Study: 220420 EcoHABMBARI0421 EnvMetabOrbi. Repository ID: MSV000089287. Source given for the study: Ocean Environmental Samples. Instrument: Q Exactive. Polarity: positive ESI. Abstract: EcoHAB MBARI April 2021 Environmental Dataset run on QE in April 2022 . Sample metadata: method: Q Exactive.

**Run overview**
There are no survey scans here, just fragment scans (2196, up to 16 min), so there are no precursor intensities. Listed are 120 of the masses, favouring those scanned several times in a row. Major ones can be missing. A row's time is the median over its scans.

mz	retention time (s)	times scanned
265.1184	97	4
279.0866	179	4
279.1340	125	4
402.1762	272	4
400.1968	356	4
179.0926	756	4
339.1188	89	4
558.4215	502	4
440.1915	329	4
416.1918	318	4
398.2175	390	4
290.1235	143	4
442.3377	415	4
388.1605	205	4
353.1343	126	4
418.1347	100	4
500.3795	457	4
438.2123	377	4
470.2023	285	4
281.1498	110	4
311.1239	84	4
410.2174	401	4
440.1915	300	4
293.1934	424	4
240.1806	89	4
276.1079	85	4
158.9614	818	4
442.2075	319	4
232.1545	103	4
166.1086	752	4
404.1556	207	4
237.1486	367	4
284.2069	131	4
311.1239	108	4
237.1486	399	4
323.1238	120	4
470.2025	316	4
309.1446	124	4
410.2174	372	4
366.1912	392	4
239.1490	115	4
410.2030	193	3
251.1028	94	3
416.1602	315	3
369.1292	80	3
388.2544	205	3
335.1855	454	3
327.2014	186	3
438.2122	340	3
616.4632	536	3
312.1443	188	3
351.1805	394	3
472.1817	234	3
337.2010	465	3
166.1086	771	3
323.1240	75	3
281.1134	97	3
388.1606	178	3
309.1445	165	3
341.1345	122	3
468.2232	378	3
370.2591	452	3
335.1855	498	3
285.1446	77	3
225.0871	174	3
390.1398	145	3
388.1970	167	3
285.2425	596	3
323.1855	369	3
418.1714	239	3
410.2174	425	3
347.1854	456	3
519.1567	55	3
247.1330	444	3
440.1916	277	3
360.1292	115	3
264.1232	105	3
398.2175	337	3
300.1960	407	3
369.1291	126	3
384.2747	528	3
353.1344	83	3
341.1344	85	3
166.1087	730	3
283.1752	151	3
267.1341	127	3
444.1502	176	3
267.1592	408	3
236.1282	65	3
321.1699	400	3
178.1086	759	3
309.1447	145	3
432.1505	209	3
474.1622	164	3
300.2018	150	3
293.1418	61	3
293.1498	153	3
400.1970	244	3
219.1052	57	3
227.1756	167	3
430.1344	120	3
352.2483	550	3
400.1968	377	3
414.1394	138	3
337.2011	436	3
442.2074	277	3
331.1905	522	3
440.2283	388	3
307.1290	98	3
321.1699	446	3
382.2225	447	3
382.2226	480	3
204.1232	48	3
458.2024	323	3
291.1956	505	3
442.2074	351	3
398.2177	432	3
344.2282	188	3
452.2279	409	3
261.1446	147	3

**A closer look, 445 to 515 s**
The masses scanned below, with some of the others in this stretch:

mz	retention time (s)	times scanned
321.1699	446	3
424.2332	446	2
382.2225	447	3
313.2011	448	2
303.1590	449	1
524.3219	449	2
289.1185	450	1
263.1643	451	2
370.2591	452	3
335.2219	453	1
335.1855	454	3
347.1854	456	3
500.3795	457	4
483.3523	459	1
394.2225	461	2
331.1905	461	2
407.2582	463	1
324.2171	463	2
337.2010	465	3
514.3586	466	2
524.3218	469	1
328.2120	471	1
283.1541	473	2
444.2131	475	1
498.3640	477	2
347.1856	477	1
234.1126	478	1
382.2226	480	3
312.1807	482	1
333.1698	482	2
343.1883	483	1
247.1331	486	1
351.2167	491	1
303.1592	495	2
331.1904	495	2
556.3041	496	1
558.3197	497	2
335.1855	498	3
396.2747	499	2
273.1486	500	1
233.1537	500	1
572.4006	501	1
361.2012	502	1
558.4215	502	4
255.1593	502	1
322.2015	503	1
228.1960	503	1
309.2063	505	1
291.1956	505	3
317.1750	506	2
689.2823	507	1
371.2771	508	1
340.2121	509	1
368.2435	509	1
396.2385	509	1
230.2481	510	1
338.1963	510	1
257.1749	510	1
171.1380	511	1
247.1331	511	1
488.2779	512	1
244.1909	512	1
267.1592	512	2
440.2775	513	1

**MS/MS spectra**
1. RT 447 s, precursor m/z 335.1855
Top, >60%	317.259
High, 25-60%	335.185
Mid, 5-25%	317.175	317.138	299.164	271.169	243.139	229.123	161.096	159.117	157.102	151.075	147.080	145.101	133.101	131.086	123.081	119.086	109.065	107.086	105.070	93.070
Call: The ion is C19H27O5+.
Peak formulas, by exact mass:
335.185 C19H27O5+ precursor
317.175 C19H25O4+ loss of H2O
299.164 C19H23O3+ loss of 2 H2O
271.169 C18H23O2+ loss of CH2O2 + H2O
243.139 C16H19O2+ loss of C3H8O3
229.123 C15H17O2+
161.096 C11H13O+
159.117 C12H15+
157.102 C12H13+
151.075 C9H11O2+
147.080 C10H11O+
145.101 C11H13+
133.101 C10H13+
131.086 C10H11+
123.081 C8H11O+
119.086 C9H11+
109.065 C7H9O+
107.086 C8H11+
105.070 C8H9+
93.070 C7H9+

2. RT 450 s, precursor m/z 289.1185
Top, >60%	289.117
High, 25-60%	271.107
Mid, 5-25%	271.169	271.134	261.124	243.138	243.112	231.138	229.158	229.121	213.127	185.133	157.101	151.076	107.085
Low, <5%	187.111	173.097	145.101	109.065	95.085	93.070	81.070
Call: C15H17N2O4+; most likely C15H16N2O4 as [M+H]+. No structure assigned.
Peak formulas, by exact mass:
289.117 C15H17N2O4+ precursor
261.124 C14H17N2O3+ loss of CO
243.112 C14H15N2O2+ loss of CH2O2
187.111 C13H15O+
185.133 C14H17+
173.097 C12H13O+
157.101 C12H13+
151.076 C9H11O2+
145.101 C11H13+
109.065 C7H9O+
107.085 C8H11+
95.085 C7H11+
93.070 C7H9+
81.070 C6H9+
Ranked candidates for C15H16N2O4 [M+H]+:
Apaziquone, Cn1c(C=CCO)c(CO)c2c1C(=O)C=C(N1CC1)C2=O 34%
something else 66%

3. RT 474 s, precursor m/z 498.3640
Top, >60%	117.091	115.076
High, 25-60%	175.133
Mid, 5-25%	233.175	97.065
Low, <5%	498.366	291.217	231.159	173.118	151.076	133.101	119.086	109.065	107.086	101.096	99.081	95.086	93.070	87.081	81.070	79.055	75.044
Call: C24H52NO9+; most likely C24H48O9 as [M+NH4]+. No structure assigned.
Peak formulas, by exact mass:
498.366 C24H52NO9+ precursor
233.175 C12H25O4+
231.159 C12H23O4+
175.133 C9H19O3+
173.118 C9H17O3+
117.091 C6H13O2+
115.076 C6H11O2+
97.065 C6H9O+

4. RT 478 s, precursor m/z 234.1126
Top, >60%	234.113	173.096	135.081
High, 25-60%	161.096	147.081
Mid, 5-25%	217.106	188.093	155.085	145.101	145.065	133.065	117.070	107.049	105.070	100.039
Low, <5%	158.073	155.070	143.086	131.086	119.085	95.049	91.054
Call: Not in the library, but it fragments like Metaxalone (Cc1cc(C)cc(OCC2CNC(=O)O2)c1) offset by +12.0000 = +C. Likely C13H15NO3, observed as [M+H]+. The formula is firmer than the structure.
Peak formulas, by exact mass:
234.113 C13H16NO3+ precursor
173.096 C12H13O+ loss of CH3NO2
161.096 C11H13O+ loss of C2H3NO2
155.085 C12H11+ loss of CH5NO3
147.081 C10H11O+ loss of C3H5NO2
145.101 C11H13+ loss of C2H3NO3
145.065 C10H9O+ loss of C3H7NO2
143.086 C11H11+ loss of C2H5NO3
135.081 C9H11O+ loss of C4H5NO2
131.086 C10H11+
119.085 C9H11+
117.070 C9H9+
107.049 C7H7O+
105.070 C8H9+
100.039 C4H6NO2+
95.049 C6H7O+
91.054 C7H7+

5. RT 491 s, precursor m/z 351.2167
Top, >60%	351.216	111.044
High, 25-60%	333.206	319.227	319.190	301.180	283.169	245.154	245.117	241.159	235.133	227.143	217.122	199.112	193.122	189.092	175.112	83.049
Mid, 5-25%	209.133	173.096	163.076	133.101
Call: The ion is C20H31O5+.
Peak formulas, by exact mass:
351.216 C20H31O5+ precursor
333.206 C20H29O4+ loss of H2O
319.190 C19H27O4+ loss of CH4O
301.180 C19H25O3+
283.169 C19H23O2+
245.154 C16H21O2+
241.159 C17H21O+
235.133 C14H19O3+
217.122 C14H17O2+
193.122 C12H17O2+
189.092 C12H13O2+
175.112 C12H15O+
173.096 C12H13O+
163.076 C10H11O2+
133.101 C10H13+
111.044 C6H7O2+
83.049 C5H7O+

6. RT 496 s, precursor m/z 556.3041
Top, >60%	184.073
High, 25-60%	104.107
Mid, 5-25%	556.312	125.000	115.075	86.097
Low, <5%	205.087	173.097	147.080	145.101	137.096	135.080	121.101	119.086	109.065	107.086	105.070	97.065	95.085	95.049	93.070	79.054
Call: The ion is C28H47NO8P+.
Peak formulas, by exact mass:
184.073 C5H15NO4P+
145.101 C11H13+
125.000 C2H6O4P+
115.075 C6H11O2+
104.107 C5H14NO+
86.097 C5H12N+

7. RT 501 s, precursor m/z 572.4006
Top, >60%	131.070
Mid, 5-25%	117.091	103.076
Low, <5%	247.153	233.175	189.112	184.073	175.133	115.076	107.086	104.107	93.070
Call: C27H58NO11+; most likely C27H54O11 as [M+NH4]+. No structure assigned. Likely class: Organooxygen compounds.
Peak formulas, by exact mass:
189.112 C9H17O4+
175.133 C9H19O3+
131.070 C6H11O3+
117.091 C6H13O2+
103.076 C5H11O2+
Ranked candidates for C27H54O11 [M+NH4]+:
CC(O)COC(C)COC(C)COC(C)COC(C)COC(C)COC(C)COC(C)COC(C)C(=O)O (in silico) 21%
CC(O)COC(C)COC(C)COC(C)C(=O)OC(C)COC(C)COC(C)COC(C)COC(C)CO 6%
CC(O)COC(C)COC(C)COC(C)COC(C)COC(C)COC(C)COC(C)COCCC(=O)O 4%
something else 69%

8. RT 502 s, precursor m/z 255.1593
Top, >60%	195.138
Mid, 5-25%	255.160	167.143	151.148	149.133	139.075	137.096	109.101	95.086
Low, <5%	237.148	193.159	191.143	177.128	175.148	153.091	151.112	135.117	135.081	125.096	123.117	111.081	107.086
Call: The ion is C14H23O4+.
Peak formulas, by exact mass:
255.160 C14H23O4+ precursor
195.138 C12H19O2+ loss of C2H4O2
193.159 C13H21O+ loss of CH2O3
167.143 C11H19O+ loss of C3H4O3
151.148 C11H19+
149.133 C11H17+
139.075 C8H11O2+
137.096 C9H13O+
109.101 C8H13+
95.086 C7H11+

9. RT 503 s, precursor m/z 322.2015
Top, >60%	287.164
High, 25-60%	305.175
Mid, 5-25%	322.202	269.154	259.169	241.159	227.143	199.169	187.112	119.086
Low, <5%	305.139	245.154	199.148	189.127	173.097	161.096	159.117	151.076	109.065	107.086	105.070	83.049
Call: C18H28NO4+; most likely C18H24O4 as [M+NH4]+. No structure assigned.
Peak formulas, by exact mass:
322.202 C18H28NO4+ precursor
305.175 C18H25O4+ loss of NH3
287.164 C18H23O3+ loss of H2O + NH3
269.154 C18H21O2+ loss of 2 H2O + NH3
259.169 C17H23O2+ loss of CH5NO2
241.159 C17H21O+
227.143 C16H19O+
199.169 C12H23O2+
187.112 C13H15O+
173.097 C12H13O+
151.076 C9H11O2+
119.086 C9H11+
83.049 C5H7O+
Ranked candidates for C18H24O4 [M+NH4]+:
CC1=CC(=O)C(C)(CCC(=O)O)C2C3CC4CC12CC4(C)O3 14%
CC(C=CC1(O)C(C)=C(C2CC2)C(=O)CC1(C)C)=CC(=O)O 13%
C=CCC1=C(C)C(O)(C=CC(C)=CC(=O)O)C(C)(C)CC1=O 6%
CC12CCC34CC3(CC(=O)O)C(=O)CCC4C1(C)CCC2=O 6%
something else 61%

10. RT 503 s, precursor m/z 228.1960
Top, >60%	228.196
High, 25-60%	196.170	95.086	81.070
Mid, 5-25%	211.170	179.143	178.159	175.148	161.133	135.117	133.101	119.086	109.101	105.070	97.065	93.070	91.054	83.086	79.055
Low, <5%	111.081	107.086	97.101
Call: The ion is C13H26NO2+.
Peak formulas, by exact mass:
228.196 C13H26NO2+ precursor
211.170 C13H23O2+ loss of NH3
196.170 C12H22NO+ loss of CH4O
179.143 C12H19O+
178.159 C12H20N+
175.148 C13H19+ loss of 2 H2O + NH3
161.133 C12H17+
135.117 C10H15+
133.101 C10H13+
119.086 C9H11+
111.081 C7H11O+
109.101 C8H13+
107.086 C8H11+
105.070 C8H9+
97.101 C7H13+
97.065 C6H9O+
95.086 C7H11+
93.070 C7H9+
91.054 C7H7+
83.086 C6H11+
81.070 C6H9+
79.055 C6H7+

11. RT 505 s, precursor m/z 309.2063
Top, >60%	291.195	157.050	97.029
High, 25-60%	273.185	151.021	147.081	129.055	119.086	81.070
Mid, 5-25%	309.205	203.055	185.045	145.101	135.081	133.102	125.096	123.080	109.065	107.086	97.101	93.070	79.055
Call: The ion is C18H29O4+.
Peak formulas, by exact mass:
309.205 C18H29O4+ precursor
291.195 C18H27O3+ loss of H2O
273.185 C18H25O2+ loss of 2 H2O
157.050 C7H9O4+
147.081 C10H11O+
145.101 C11H13+
135.081 C9H11O+
133.102 C10H13+
129.055 C6H9O3+
125.096 C8H13O+
123.080 C8H11O+
119.086 C9H11+
109.065 C7H9O+
107.086 C8H11+
97.101 C7H13+
97.029 C5H5O2+
93.070 C7H9+
81.070 C6H9+
79.055 C6H7+

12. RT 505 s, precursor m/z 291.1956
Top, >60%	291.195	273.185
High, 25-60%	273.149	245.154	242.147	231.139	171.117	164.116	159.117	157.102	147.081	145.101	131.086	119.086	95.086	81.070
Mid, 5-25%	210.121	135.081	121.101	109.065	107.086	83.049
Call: The ion is C18H27O3+.
Peak formulas, by exact mass:
291.195 C18H27O3+ precursor
273.185 C18H25O2+ loss of H2O
245.154 C16H21O2+ loss of C2H6O
171.117 C13H15+
159.117 C12H15+
157.102 C12H13+
147.081 C10H11O+
145.101 C11H13+
135.081 C9H11O+
131.086 C10H11+
121.101 C9H13+
119.086 C9H11+
109.065 C7H9O+
107.086 C8H11+
95.086 C7H11+
83.049 C5H7O+
81.070 C6H9+

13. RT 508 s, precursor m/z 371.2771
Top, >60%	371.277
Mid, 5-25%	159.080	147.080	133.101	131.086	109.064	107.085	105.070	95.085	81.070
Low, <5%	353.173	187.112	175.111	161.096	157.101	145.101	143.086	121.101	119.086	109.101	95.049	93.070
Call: C19H40NaO5+; most likely C19H40O5 as [M+Na]+. No structure assigned. Another ion of the same compound would help confirm this.
Peak formulas, by exact mass:
371.277 C19H40NaO5+ precursor
145.101 C11H13+
133.101 C10H13+
131.086 C10H11+
121.101 C9H13+
119.086 C9H11+
109.101 C8H13+
109.064 C7H9O+
107.085 C8H11+
105.070 C8H9+
95.085 C7H11+
95.049 C6H7O+
93.070 C7H9+
81.070 C6H9+

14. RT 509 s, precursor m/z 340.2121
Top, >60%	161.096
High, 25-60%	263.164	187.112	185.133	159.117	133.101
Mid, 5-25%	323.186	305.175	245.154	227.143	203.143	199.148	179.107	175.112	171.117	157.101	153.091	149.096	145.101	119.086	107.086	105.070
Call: The ion is C18H30NO5+.
Peak formulas, by exact mass:
323.186 C18H27O5+ loss of NH3
305.175 C18H25O4+ loss of H2O + NH3
263.164 C16H23O3+ loss of C2H7NO2
245.154 C16H21O2+
227.143 C16H19O+
203.143 C14H19O+
199.148 C15H19+
187.112 C13H15O+
185.133 C14H17+
179.107 C11H15O2+
175.112 C12H15O+
171.117 C13H15+
161.096 C11H13O+
159.117 C12H15+
157.101 C12H13+
153.091 C9H13O2+
149.096 C10H13O+
145.101 C11H13+
133.101 C10H13+
119.086 C9H11+
107.086 C8H11+
105.070 C8H9+

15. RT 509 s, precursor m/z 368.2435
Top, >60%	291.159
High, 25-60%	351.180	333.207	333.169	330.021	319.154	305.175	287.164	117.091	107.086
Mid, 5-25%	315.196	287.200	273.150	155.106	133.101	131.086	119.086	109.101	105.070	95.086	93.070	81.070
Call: C20H34NO5+; most likely C20H30O5 as [M+NH4]+. No structure assigned.
Peak formulas, by exact mass:
333.207 C20H29O4+ loss of H2O + NH3
315.196 C20H27O3+ loss of 2 H2O + NH3
305.175 C18H25O4+
291.159 C17H23O4+
287.200 C19H27O2+
287.164 C18H23O3+
155.106 C9H15O2+
133.101 C10H13+
131.086 C10H11+
119.086 C9H11+
117.091 C6H13O2+
109.101 C8H13+
107.086 C8H11+
105.070 C8H9+
95.086 C7H11+
93.070 C7H9+
81.070 C6H9+

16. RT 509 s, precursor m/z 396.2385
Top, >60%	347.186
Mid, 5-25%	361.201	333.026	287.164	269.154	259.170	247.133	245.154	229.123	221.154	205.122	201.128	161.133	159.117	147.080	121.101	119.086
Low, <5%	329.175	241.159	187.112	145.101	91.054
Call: C21H34NO6+; most likely C21H30O6 as [M+NH4]+. No structure assigned.
Peak formulas, by exact mass:
361.201 C21H29O5+ loss of H2O + NH3
347.186 C20H27O5+
329.175 C20H25O4+
287.164 C18H23O3+
269.154 C18H21O2+
259.170 C17H23O2+
247.133 C15H19O3+
245.154 C16H21O2+
221.154 C14H21O2+
205.122 C13H17O2+
201.128 C14H17O+
187.112 C13H15O+
161.133 C12H17+
159.117 C12H15+
147.080 C10H11O+
145.101 C11H13+
121.101 C9H13+
119.086 C9H11+
91.054 C7H7+

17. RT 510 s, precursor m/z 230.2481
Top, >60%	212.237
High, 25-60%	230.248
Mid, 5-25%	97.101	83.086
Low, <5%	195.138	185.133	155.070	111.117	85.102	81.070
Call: C14H32NO+; most likely C14H31NO as [M+H]+. No structure assigned.
Peak formulas, by exact mass:
230.248 C14H32NO+ precursor
212.237 C14H30N+ loss of H2O
97.101 C7H13+
83.086 C6H11+

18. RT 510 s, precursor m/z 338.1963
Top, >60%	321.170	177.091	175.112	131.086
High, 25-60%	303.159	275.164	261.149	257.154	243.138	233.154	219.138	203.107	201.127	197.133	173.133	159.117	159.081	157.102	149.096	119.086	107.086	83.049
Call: C18H28NO5+; most likely C18H24O5 as [M+NH4]+. No structure assigned.
Peak formulas, by exact mass:
321.170 C18H25O5+ loss of NH3
303.159 C18H23O4+ loss of H2O + NH3
275.164 C17H23O3+ loss of CH5NO2
261.149 C16H21O3+ loss of C2H7NO2
257.154 C17H21O2+
243.138 C16H19O2+
233.154 C15H21O2+
219.138 C14H19O2+
203.107 C13H15O2+
201.127 C14H17O+
197.133 C15H17+
177.091 C11H13O2+
175.112 C12H15O+
173.133 C13H17+
159.117 C12H15+
159.081 C11H11O+
157.102 C12H13+
149.096 C10H13O+
131.086 C10H11+
119.086 C9H11+
107.086 C8H11+
83.049 C5H7O+

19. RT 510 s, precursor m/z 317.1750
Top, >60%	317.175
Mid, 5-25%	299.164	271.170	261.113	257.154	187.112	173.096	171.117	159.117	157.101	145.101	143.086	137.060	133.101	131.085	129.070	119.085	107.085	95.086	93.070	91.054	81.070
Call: The ion is C19H25O4+.
Peak formulas, by exact mass:
317.175 C19H25O4+ precursor
299.164 C19H23O3+ loss of H2O
271.170 C18H23O2+ loss of CH2O2
261.113 C15H17O4+ loss of C4H8
257.154 C17H21O2+ loss of C2H4O2
187.112 C13H15O+
173.096 C12H13O+
171.117 C13H15+
159.117 C12H15+
157.101 C12H13+
145.101 C11H13+
143.086 C11H11+
137.060 C8H9O2+
133.101 C10H13+
131.085 C10H11+
129.070 C10H9+
119.085 C9H11+
107.085 C8H11+
95.086 C7H11+
93.070 C7H9+
91.054 C7H7+
81.070 C6H9+

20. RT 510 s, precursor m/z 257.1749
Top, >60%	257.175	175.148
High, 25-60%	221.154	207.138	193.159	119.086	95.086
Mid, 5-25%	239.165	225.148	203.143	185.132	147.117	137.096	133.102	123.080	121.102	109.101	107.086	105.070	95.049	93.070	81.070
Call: The ion is C14H25O4+. Likely class: Fatty Acyls.
Peak formulas, by exact mass:
257.175 C14H25O4+ precursor
239.165 C14H23O3+ loss of H2O
225.148 C13H21O3+ loss of CH4O
221.154 C14H21O2+ loss of 2 H2O
207.138 C13H19O2+
203.143 C14H19O+ loss of 3 H2O
193.159 C13H21O+ loss of CH2O2 + H2O
185.132 C14H17+
175.148 C13H19+
147.117 C11H15+
137.096 C9H13O+
133.102 C10H13+
123.080 C8H11O+
121.102 C9H13+
119.086 C9H11+
109.101 C8H13+
107.086 C8H11+
105.070 C8H9+
95.086 C7H11+
95.049 C6H7O+
93.070 C7H9+
81.070 C6H9+

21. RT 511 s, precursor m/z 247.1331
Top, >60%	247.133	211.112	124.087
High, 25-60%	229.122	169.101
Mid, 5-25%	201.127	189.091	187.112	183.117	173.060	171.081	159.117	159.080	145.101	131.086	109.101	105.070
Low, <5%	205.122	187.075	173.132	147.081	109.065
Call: The ion is C15H19O3+.
Peak formulas, by exact mass:
247.133 C15H19O3+ precursor
229.122 C15H17O2+ loss of H2O
211.112 C15H15O+ loss of 2 H2O
205.122 C13H17O2+ loss of C2H2O
201.127 C14H17O+ loss of CH2O2
189.091 C12H13O2+ loss of C3H6O
187.112 C13H15O+ loss of C2H4O2
187.075 C12H11O2+ loss of C3H8O
183.117 C14H15+ loss of CH2O2 + H2O
173.132 C13H17+ loss of C2H2O3
173.060 C11H9O2+ loss of C4H10O
171.081 C12H11O+ loss of C3H8O2
169.101 C13H13+ loss of C2H6O3
159.117 C12H15+ loss of C3H4O3
159.080 C11H11O+ loss of C4H8O2
147.081 C10H11O+
145.101 C11H13+
131.086 C10H11+
109.101 C8H13+
109.065 C7H9O+
105.070 C8H9+

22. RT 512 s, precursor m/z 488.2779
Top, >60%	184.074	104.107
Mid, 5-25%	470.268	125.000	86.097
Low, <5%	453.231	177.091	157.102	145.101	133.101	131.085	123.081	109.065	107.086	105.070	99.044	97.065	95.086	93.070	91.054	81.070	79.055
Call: [M+H]+ of LPC 16:4, C24H42NO7P (rule-based lipid annotation).
Peak formulas, by exact mass:
470.268 C24H41NO6P+ loss of H2O
184.074 C5H15NO4P+
125.000 C2H6O4P+
104.107 C5H14NO+
86.097 C5H12N+

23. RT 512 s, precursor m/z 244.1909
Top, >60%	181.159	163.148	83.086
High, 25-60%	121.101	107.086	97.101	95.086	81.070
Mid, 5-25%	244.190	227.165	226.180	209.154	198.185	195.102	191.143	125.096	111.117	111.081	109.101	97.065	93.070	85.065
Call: The ion is C13H26NO3+.
Peak formulas, by exact mass:
244.190 C13H26NO3+ precursor
227.165 C13H23O3+ loss of NH3
226.180 C13H24NO2+ loss of H2O
209.154 C13H21O2+ loss of H2O + NH3
198.185 C12H24NO+ loss of CH2O2
191.143 C13H19O+ loss of 2 H2O + NH3
181.159 C12H21O+ loss of CH5NO2
163.148 C12H19+
125.096 C8H13O+
121.101 C9H13+
111.117 C8H15+
111.081 C7H11O+
109.101 C8H13+
107.086 C8H11+
97.101 C7H13+
97.065 C6H9O+
95.086 C7H11+
93.070 C7H9+
85.065 C5H9O+
83.086 C6H11+
81.070 C6H9+

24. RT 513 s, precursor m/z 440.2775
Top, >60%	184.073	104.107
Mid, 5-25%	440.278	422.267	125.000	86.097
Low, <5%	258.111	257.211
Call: Fragments are those of a lysophosphatidylcholine. Mass fits LPC 12:0, C20H42NO7P, as [M+H]+.
Peak formulas, by exact mass:
440.278 C20H43NO7P+ precursor
422.267 C20H41NO6P+ loss of H2O
257.211 C15H29O3+
184.073 C5H15NO4P+
125.000 C2H6O4P+
104.107 C5H14NO+
86.097 C5H12N+

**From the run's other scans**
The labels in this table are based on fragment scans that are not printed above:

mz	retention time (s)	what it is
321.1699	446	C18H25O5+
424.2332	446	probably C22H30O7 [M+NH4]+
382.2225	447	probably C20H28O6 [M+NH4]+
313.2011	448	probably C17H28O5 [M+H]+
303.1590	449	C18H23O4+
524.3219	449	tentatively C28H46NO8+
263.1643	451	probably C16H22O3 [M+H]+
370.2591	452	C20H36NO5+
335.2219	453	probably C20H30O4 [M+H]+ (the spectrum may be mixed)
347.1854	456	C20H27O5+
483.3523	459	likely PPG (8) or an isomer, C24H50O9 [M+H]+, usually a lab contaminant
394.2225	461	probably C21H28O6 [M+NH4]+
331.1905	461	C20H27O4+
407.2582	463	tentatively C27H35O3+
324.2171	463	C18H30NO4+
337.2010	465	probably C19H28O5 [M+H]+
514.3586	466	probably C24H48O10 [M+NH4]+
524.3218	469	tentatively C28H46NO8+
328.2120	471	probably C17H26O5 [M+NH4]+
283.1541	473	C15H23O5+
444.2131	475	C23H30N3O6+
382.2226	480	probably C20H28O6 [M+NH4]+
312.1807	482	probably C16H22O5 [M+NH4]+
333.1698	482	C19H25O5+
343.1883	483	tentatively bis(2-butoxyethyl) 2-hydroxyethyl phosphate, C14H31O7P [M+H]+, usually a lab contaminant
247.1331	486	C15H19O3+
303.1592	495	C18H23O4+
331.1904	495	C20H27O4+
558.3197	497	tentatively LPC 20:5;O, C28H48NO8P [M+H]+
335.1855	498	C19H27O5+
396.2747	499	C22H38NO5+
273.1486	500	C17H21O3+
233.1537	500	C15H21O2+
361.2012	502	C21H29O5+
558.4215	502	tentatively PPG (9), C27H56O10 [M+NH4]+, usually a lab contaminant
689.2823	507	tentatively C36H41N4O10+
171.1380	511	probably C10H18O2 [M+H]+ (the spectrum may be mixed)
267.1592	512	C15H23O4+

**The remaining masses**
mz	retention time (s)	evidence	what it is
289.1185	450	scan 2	probably C15H16N2O4 [M+H]+
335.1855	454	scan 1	C19H27O5+
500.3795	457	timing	probably [M+NH4]+ of the molecule that gives 483.3523 (likely PPG (8) or an isomer), usually a lab contaminant
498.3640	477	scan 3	probably C24H48O9 [M+NH4]+
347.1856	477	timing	probably [M+H-H2O]+ of the molecule that gives 382.2226 (C20H28O6)
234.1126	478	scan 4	probably C13H15NO3 [M+H]+
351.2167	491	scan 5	C20H31O5+
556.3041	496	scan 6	C28H47NO8P+
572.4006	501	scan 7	probably C27H54O11 [M+NH4]+
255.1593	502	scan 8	C14H23O4+
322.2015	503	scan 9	probably C18H24O4 [M+NH4]+
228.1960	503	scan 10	C13H26NO2+
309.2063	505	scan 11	C18H29O4+
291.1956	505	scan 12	C18H27O3+
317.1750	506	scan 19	C19H25O4+
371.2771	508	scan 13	probably C19H40O5 [M+Na]+
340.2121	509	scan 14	C18H30NO5+
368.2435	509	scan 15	probably C20H30O5 [M+NH4]+
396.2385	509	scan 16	probably C21H30O6 [M+NH4]+
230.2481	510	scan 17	probably C14H31NO [M+H]+
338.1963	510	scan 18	probably C18H24O5 [M+NH4]+
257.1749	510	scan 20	C14H25O4+
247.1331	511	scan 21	C15H19O3+
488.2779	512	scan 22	LPC 16:4, C24H42NO7P [M+H]+
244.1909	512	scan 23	C13H26NO3+
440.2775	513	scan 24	LPC 12:0, C20H42NO7P [M+H]+

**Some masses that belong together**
- At 459 s, 2 masses probably come from one molecule, likely PPG (8) or an isomer (C24H50O9), usually a lab contaminant: 483.3523 [M+H]+ and 500.3795 [M+NH4]+.
- At 480 s, 2 masses probably come from one molecule, C20H28O6: 382.2226 [M+NH4]+ and 347.1856 [M+H-H2O]+.